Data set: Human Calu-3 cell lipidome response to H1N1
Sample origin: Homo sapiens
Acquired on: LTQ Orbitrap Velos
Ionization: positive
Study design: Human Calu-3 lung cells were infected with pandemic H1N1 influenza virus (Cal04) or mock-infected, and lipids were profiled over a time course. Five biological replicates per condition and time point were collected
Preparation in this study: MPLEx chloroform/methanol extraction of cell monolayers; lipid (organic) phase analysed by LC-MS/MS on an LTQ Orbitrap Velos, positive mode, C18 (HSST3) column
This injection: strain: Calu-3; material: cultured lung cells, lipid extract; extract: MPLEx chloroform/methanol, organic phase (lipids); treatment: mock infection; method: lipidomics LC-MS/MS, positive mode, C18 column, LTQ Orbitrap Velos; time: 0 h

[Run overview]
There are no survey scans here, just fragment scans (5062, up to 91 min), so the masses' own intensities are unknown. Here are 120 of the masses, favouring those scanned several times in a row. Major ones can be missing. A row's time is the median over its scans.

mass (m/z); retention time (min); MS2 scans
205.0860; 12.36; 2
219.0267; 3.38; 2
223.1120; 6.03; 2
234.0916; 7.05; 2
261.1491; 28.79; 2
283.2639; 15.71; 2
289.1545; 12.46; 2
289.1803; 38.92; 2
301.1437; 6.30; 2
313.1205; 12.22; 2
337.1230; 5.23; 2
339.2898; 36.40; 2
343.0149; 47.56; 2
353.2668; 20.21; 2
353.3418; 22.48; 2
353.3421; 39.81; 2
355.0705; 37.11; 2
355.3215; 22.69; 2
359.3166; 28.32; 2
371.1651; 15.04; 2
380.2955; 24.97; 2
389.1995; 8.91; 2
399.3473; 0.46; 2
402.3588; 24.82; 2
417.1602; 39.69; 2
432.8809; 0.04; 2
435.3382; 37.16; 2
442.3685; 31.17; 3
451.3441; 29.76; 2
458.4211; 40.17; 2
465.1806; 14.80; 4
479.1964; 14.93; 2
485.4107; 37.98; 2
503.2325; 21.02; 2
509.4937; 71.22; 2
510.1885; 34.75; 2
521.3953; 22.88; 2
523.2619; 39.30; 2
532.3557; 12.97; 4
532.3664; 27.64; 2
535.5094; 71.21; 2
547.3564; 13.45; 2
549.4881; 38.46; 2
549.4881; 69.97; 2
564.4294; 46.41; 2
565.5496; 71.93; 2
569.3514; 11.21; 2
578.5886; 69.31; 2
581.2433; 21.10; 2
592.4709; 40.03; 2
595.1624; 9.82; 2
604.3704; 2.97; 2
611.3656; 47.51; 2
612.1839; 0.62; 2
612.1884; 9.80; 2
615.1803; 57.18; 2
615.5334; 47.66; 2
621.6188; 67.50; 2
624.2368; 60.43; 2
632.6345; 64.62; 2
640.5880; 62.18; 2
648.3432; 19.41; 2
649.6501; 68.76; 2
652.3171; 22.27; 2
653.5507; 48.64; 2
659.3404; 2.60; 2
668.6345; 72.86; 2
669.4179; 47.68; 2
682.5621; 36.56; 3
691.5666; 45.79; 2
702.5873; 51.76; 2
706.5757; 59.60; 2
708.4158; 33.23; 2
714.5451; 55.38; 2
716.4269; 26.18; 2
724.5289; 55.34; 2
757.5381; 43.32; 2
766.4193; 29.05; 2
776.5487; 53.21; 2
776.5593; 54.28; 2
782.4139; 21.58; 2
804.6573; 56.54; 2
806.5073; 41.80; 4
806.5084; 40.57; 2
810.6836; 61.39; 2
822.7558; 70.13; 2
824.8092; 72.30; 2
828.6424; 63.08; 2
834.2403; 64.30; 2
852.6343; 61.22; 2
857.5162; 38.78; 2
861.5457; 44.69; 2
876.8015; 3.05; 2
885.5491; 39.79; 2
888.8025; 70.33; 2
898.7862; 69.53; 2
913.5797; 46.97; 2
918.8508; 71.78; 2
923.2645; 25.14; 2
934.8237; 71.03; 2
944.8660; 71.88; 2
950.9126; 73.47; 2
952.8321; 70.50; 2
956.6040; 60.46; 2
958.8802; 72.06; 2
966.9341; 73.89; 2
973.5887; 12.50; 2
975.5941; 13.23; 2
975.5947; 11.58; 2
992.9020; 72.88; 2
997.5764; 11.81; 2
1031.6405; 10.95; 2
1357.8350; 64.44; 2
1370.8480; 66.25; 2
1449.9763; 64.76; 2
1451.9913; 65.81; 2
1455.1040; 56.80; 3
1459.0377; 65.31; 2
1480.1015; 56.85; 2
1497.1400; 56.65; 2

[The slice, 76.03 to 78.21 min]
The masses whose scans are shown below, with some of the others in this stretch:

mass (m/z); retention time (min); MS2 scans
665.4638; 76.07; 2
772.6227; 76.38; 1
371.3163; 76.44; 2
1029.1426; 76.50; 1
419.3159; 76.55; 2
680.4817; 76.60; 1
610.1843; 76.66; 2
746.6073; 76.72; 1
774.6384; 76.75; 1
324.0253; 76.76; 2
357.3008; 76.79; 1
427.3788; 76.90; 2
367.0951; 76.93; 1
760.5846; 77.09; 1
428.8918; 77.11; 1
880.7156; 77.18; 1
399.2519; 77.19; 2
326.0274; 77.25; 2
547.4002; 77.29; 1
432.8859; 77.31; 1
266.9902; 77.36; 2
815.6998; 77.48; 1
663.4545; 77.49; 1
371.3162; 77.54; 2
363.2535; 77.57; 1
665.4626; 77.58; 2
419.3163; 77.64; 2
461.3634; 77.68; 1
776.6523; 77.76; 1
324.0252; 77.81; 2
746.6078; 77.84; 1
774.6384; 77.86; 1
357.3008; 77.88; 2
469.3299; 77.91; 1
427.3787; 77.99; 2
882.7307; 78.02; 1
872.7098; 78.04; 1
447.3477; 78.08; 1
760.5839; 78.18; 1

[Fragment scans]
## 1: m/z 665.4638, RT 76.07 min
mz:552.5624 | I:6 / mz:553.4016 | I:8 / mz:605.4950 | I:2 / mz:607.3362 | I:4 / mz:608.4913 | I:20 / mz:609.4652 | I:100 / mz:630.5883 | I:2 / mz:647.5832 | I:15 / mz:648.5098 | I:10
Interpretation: Best ion formula, uncertain: C42H64O4P+. What was isolated is the M+2 isotope of that ion.

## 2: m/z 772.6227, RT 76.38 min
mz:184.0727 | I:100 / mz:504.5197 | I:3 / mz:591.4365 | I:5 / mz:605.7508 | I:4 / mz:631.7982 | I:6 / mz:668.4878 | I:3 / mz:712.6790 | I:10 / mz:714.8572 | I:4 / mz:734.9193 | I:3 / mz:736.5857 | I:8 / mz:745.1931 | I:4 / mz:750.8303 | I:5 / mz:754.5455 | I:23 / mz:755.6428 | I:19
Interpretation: Level 3: PC O-36:2 | C44H86NO7P | [M+H]+.
Peak assignments: m/z 591.4365 C32H64O7P+ (loss of C12H23N); m/z 184.0727 C5H15NO4P+

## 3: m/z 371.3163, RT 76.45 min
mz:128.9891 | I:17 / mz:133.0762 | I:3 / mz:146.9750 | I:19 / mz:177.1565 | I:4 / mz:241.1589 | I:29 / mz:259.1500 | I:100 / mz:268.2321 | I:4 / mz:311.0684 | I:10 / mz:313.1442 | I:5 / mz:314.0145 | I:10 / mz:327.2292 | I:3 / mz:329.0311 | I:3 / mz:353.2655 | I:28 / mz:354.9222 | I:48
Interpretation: Ion formula C22H43O4+; adduct and structure open. A better scan would help confirm this. Much of the strong signal is not assigned to this ion.

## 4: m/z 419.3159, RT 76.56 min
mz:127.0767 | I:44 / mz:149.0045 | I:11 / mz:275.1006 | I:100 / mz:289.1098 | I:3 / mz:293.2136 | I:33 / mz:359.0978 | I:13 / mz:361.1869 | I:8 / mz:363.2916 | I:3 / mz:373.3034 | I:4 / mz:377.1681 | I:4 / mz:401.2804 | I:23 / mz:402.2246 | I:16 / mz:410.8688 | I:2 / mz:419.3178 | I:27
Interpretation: Ion formula C26H43O4+; adduct and structure open. A better scan would help confirm this. Much of the strong signal is not assigned to this ion.

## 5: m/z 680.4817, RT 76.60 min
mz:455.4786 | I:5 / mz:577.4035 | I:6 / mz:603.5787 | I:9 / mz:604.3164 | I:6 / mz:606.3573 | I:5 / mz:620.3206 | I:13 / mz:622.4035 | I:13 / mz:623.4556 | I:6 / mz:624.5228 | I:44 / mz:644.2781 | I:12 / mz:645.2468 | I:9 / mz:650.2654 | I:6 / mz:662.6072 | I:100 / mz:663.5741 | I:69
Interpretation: Best ion formula, uncertain: C42H67NO4P+. This ion alone may not settle the call. Much of the strong signal is not assigned to this ion.

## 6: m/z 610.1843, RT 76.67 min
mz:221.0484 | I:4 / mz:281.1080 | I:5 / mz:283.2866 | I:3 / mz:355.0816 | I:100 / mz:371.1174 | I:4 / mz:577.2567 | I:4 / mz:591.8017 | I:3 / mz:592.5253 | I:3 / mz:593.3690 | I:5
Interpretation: Reads as siloxane background ion. A better scan would help confirm this. Confidence 0.93.

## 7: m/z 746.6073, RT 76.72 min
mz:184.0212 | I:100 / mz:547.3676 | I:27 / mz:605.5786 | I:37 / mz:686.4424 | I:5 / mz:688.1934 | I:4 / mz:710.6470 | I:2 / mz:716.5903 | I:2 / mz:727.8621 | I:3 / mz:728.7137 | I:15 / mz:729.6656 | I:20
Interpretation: Best ion formula, uncertain: C42H85NO7P+. Much of the strong signal is not assigned to this ion.

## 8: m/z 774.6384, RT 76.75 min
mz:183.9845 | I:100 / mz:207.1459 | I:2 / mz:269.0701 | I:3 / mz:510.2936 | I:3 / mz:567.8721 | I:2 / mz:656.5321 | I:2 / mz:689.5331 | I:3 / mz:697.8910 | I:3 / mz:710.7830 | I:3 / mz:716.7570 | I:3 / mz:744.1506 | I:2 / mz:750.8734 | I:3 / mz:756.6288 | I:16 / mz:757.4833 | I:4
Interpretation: Ion formula C44H89NO7P+; adduct and structure open. A better scan would help confirm this.

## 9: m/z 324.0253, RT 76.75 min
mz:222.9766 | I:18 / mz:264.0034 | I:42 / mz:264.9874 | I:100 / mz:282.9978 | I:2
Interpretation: Losses from the precursor: C2H4O2 to 264.0034. Tentative formulas, best first: C8H16KNO8P+, score 0.12.

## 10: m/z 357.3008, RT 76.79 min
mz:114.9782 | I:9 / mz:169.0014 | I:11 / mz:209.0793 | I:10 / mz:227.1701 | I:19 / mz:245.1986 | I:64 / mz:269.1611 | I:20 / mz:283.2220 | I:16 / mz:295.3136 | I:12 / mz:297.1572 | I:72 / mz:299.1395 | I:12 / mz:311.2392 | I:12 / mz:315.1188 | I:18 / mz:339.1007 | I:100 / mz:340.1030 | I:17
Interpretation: Best ion formula, uncertain: C21H41O4+. A better scan would help confirm this. Much of the strong signal is not assigned to this ion.

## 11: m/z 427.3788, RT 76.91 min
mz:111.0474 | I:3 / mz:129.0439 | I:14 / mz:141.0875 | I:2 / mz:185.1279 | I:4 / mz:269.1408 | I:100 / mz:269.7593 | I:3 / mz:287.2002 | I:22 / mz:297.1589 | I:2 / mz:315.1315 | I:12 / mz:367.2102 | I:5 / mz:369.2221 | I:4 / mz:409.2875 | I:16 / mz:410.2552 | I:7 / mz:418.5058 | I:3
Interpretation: Ion formula C26H51O4+; adduct and structure open. A better scan would help confirm this. Much of the strong signal is not assigned to this ion.

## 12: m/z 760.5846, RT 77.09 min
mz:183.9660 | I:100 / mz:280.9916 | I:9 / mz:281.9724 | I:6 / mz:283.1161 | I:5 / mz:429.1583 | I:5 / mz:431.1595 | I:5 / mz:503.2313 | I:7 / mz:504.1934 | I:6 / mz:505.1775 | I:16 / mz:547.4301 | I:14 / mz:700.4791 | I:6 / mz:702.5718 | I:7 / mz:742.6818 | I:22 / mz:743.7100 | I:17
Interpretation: Best ion formula, uncertain: C42H83NO8P+. A better scan would help confirm this.

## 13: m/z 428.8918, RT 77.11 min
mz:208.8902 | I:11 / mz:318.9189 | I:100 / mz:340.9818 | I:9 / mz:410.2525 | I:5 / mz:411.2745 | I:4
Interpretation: Ion formula C9H16Cl6O4P+; adduct and structure open. A better scan would help confirm this. Much of the strong signal is not assigned to this ion.

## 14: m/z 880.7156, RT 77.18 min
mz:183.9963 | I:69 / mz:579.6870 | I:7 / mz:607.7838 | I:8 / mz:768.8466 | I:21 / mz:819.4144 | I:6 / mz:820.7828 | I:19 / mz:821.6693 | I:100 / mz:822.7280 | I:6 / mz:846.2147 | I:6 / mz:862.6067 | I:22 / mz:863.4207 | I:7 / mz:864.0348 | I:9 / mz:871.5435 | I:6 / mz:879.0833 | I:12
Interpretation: Best ion formula, uncertain: C52H99NO7P+.

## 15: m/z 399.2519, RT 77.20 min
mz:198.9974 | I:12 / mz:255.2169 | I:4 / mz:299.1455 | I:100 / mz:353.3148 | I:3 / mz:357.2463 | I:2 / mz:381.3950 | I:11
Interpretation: Ion formula C18H40O7P+; adduct and structure open. A better scan would help confirm this. Much of the strong signal is not assigned to this ion.

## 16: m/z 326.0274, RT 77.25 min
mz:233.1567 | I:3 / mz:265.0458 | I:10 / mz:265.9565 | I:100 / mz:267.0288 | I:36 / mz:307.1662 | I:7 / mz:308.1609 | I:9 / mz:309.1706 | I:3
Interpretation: Reads as inorganic or metal-containing ion. A better scan would help confirm this. Confidence 0.78.

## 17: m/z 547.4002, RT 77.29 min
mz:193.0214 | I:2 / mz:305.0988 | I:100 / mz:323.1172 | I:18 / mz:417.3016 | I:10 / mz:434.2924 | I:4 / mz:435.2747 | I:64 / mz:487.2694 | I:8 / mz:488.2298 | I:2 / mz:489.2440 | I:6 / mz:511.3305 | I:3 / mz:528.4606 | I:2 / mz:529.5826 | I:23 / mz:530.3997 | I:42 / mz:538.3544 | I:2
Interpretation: Best ion formula, uncertain: C33H55O6+.

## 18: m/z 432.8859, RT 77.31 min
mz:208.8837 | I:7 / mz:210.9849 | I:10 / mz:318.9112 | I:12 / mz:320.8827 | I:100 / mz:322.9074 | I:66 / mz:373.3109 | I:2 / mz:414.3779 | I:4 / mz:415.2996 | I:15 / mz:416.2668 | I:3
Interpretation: Reads as inorganic or metal-containing ion. A better scan would help confirm this. Confidence 0.78.

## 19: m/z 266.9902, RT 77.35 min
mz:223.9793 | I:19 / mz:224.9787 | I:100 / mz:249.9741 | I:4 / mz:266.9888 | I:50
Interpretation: Reads as inorganic or metal-containing ion. Confidence 0.80.

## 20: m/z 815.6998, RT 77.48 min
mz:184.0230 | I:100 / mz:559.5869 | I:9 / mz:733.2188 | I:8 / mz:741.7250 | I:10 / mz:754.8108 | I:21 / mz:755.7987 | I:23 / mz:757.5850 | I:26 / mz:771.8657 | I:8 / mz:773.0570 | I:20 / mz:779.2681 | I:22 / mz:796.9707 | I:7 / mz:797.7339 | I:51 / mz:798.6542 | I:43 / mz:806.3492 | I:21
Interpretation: Best ion formula, uncertain: C47H96N2O6P+.

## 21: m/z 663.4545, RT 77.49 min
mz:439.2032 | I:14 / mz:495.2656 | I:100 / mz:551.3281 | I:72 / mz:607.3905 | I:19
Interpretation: [M+H]+ of C42H63O4P, probably Tris(2,4-di-tert-butylphenyl)phosphate, CC(C)(C)c1ccc(OP(=O)(Oc2ccc(C(C)(C)C)cc2C(C)(C)C)Oc2ccc(C(C)(C)C)cc2C(C)(C)C)c(C(C)(C)C)c1. Confidence 0.80.
Peak assignments: m/z 607.3905 C38H56O4P+ (loss of C4H8); m/z 551.3281 C34H48O4P+ (loss of C8H16); m/z 495.2656 C30H40O4P+ (loss of C12H24); m/z 439.2032 C26H32O4P+
Possible structures for C42H63O4P [M+H]+ (probability): Tris(2,4-di-tert-butylphenyl)phosphate, CC(C)(C)c1ccc(OP(=O)(Oc2ccc(C(C)(C)C)cc2C(C)(C)C)Oc2ccc(C(C)(C)C)cc2C(C)(C)C)c(C(C)(C)C)c1, p=80%; tris(3,5-ditert-butylphenyl) phosphate, CC(C)(C)c1cc(OP(=O)(Oc2cc(C(C)(C)C)cc(C(C)(C)C)c2)Oc2cc(C(C)(C)C)cc(C(C)(C)C)c2)cc(C(C)(C)C)c1, p=4%; none of these, p=16%

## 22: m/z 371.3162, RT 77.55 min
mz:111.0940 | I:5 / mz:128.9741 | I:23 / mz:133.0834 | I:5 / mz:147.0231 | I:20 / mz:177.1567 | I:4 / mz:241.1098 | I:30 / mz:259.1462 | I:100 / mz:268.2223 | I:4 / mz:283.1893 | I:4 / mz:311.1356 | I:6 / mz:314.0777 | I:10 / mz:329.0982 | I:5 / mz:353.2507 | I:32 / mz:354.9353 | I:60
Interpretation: Ion formula C22H43O4+; adduct and structure open. A better scan would help confirm this. Much of the strong signal is not assigned to this ion.

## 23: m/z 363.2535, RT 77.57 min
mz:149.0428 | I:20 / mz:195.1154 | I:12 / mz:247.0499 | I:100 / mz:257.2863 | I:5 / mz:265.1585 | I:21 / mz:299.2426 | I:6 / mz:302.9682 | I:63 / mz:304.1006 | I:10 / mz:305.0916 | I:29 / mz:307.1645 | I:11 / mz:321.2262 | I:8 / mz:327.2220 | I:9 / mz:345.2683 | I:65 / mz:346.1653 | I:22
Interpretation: Ion formula C22H35O4+; adduct and structure open. A better scan would help confirm this. Much of the strong signal is not assigned to this ion.

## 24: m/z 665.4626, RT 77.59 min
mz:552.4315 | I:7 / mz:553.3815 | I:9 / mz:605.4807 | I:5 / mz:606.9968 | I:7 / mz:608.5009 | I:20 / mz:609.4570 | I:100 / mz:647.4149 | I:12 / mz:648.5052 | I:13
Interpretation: Best ion formula, uncertain: C42H64O4P+. What was isolated is the M+2 isotope of that ion.

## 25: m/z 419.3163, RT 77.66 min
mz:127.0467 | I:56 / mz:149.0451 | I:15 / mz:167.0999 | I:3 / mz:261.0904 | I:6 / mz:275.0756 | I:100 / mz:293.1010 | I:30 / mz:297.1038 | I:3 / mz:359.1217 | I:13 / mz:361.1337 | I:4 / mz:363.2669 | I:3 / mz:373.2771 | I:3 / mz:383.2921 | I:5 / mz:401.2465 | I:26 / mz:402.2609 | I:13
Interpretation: Ion formula C26H43O4+; adduct and structure open. A better scan would help confirm this. Much of the strong signal is not assigned to this ion.

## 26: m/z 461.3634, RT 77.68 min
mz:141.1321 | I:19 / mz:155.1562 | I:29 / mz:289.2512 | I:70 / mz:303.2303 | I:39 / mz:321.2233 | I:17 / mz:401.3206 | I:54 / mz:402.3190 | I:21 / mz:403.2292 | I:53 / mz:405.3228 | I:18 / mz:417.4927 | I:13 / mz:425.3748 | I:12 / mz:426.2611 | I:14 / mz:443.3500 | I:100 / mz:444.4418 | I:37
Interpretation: Best ion formula, uncertain: C29H49O4+.

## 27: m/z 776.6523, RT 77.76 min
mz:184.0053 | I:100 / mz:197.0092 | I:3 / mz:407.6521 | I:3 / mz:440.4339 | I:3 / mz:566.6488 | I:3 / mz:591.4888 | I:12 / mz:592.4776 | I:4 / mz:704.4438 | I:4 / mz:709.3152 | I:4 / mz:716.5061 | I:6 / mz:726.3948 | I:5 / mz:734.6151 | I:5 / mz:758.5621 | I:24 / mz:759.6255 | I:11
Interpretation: Best ion formula, uncertain: C44H91NO7P+. A better scan would help confirm this.

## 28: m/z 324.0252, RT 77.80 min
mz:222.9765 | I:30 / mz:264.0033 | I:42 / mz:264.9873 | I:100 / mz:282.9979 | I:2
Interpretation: Reads as inorganic or metal-containing ion. A better scan would help confirm this. Confidence 0.78.

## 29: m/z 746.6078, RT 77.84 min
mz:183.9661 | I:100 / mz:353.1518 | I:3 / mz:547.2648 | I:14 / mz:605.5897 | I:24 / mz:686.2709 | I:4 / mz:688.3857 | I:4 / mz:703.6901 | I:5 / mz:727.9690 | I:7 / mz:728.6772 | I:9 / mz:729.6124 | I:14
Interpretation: Best ion formula, uncertain: C42H85NO7P+. Much of the strong signal is not assigned to this ion.

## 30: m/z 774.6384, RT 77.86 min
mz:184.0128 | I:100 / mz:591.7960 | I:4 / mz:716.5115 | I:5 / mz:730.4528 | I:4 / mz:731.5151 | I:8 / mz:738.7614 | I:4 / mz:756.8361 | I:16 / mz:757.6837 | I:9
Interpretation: Best ion formula, uncertain: C44H89NO7P+. Confidence 0.63.

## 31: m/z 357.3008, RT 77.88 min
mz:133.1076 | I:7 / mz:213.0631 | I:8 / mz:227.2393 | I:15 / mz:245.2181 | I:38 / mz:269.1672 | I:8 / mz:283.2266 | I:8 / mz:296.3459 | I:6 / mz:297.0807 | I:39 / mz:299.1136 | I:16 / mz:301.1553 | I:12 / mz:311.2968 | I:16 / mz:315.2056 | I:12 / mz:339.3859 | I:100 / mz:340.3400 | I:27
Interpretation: Best ion formula, uncertain: C21H41O4+. A better scan would help confirm this. Much of the strong signal is not assigned to this ion.

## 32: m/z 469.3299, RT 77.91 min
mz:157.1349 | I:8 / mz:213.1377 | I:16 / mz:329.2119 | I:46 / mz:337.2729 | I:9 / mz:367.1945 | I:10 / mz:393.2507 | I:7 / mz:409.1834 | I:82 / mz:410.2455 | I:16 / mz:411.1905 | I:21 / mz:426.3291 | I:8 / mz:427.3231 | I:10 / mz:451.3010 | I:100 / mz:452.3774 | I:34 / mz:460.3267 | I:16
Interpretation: Best ion formula, uncertain: C28H46NaO4+. A better scan would help confirm this.

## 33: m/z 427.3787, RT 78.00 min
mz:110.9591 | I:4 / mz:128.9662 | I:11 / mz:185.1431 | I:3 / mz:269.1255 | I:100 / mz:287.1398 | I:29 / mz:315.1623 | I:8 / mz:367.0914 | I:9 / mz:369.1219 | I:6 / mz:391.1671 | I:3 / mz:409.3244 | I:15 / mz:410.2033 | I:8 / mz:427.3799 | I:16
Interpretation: Ion formula C26H51O4+; adduct and structure open. A better scan would help confirm this. Much of the strong signal is not assigned to this ion.

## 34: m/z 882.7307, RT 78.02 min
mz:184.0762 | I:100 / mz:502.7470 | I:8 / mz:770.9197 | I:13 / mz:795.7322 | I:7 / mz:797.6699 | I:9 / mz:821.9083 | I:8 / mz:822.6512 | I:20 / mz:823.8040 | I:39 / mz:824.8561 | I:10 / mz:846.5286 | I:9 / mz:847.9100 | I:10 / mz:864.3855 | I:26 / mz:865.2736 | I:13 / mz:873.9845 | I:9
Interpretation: Best ion formula, uncertain: C52H101NO7P+. Confidence 0.59.
Peak assignments: m/z 822.6512 C49H91O7P+•; m/z 184.0762 C12H10NO+

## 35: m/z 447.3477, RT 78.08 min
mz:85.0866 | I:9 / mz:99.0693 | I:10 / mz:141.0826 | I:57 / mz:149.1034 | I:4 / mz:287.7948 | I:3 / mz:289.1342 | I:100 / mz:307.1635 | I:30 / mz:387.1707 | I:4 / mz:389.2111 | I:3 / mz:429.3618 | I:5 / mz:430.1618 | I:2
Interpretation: Best ion formula, uncertain: C28H47O4+. A better scan would help confirm this. Much of the strong signal is not assigned to this ion.

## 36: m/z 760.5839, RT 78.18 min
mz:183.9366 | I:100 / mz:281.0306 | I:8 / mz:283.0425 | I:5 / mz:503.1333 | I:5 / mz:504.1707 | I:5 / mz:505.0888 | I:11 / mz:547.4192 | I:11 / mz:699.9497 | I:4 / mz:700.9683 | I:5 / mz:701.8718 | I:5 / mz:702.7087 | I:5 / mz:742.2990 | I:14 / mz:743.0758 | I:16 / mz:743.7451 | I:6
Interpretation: Best ion formula, uncertain: C42H83NO8P+. A better scan would help confirm this. Much of the strong signal is not assigned to this ion.

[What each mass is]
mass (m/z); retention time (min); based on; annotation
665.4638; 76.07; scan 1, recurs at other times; perhaps an isotope peak of C42H64O4P+ (perhaps background, or a peak's tail)
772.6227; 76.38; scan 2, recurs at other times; PC O-36:2, C44H86NO7P [M+H]+ (perhaps background, or a peak's tail)
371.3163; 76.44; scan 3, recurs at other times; probably C22H43O4+ (the spectrum may be mixed) (perhaps background, or a peak's tail)
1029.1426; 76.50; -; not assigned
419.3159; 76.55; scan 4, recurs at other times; probably C26H43O4+ (the spectrum may be mixed) (perhaps background, or a peak's tail)
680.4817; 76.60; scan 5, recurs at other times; tentatively C42H67NO4P+ (the spectrum may be mixed) (perhaps background, or a peak's tail)
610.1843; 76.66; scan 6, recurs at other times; probably a siloxane background ion (perhaps background, or a peak's tail)
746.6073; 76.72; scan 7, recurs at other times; tentatively C42H85NO7P+ (the spectrum may be mixed) (perhaps background, or a peak's tail)
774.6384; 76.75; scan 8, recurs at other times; probably C44H89NO7P+ (perhaps background, or a peak's tail)
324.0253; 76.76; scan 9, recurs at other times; not assigned (perhaps background, or a peak's tail)
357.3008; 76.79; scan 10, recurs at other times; tentatively C21H41O4+ (the spectrum may be mixed) (perhaps background, or a peak's tail)
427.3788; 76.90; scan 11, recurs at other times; probably C26H51O4+ (the spectrum may be mixed) (perhaps background, or a peak's tail)
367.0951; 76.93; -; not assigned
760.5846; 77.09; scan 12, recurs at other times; tentatively C42H83NO8P+ (perhaps background, or a peak's tail)
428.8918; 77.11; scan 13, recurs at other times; probably C9H16Cl6O4P+ (the spectrum may be mixed) (perhaps background, or a peak's tail)
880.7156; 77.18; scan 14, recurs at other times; tentatively C52H99NO7P+ (perhaps background, or a peak's tail)
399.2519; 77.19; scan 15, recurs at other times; probably C18H40O7P+ (the spectrum may be mixed) (perhaps background, or a peak's tail)
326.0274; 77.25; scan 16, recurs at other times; probably an inorganic or metal-containing ion (perhaps background, or a peak's tail)
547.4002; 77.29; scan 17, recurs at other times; tentatively C33H55O6+ (perhaps background, or a peak's tail)
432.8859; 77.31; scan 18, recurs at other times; probably an inorganic or metal-containing ion (perhaps background, or a peak's tail)
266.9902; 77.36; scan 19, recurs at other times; probably an inorganic or metal-containing ion (perhaps background, or a peak's tail)
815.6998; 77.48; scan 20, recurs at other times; tentatively C47H96N2O6P+ (perhaps background, or a peak's tail)
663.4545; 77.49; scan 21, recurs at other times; likely Tris(2,4-di-tert-butylphenyl)phosphate, C42H63O4P [M+H]+, usually a lab contaminant (perhaps background, or a peak's tail)
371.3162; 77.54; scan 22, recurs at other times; probably C22H43O4+ (the spectrum may be mixed) (perhaps background, or a peak's tail)
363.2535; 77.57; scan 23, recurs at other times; probably C22H35O4+ (the spectrum may be mixed) (perhaps background, or a peak's tail)
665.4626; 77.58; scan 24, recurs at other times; perhaps an isotope peak of C42H64O4P+ (perhaps background, or a peak's tail)
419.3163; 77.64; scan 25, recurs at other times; probably C26H43O4+ (the spectrum may be mixed) (perhaps background, or a peak's tail)
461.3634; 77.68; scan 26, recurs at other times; tentatively C29H49O4+ (perhaps background, or a peak's tail)
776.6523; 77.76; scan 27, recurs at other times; tentatively C44H91NO7P+ (perhaps background, or a peak's tail)
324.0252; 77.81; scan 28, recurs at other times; probably an inorganic or metal-containing ion (perhaps background, or a peak's tail)
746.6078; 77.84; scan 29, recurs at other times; tentatively C42H85NO7P+ (the spectrum may be mixed) (perhaps background, or a peak's tail)
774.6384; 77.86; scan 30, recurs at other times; tentatively C44H89NO7P+ (perhaps background, or a peak's tail)
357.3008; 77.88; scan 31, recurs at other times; tentatively C21H41O4+ (the spectrum may be mixed) (perhaps background, or a peak's tail)
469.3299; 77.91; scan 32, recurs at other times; tentatively C28H46NaO4+ (perhaps background, or a peak's tail)
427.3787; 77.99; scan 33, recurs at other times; probably C26H51O4+ (the spectrum may be mixed) (perhaps background, or a peak's tail)
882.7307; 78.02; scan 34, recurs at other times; tentatively C52H101NO7P+ (perhaps background, or a peak's tail)
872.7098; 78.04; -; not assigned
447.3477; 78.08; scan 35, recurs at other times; tentatively C28H47O4+ (the spectrum may be mixed) (perhaps background, or a peak's tail)
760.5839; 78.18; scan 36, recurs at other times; tentatively C42H83NO8P+ (the spectrum may be mixed) (perhaps background, or a peak's tail)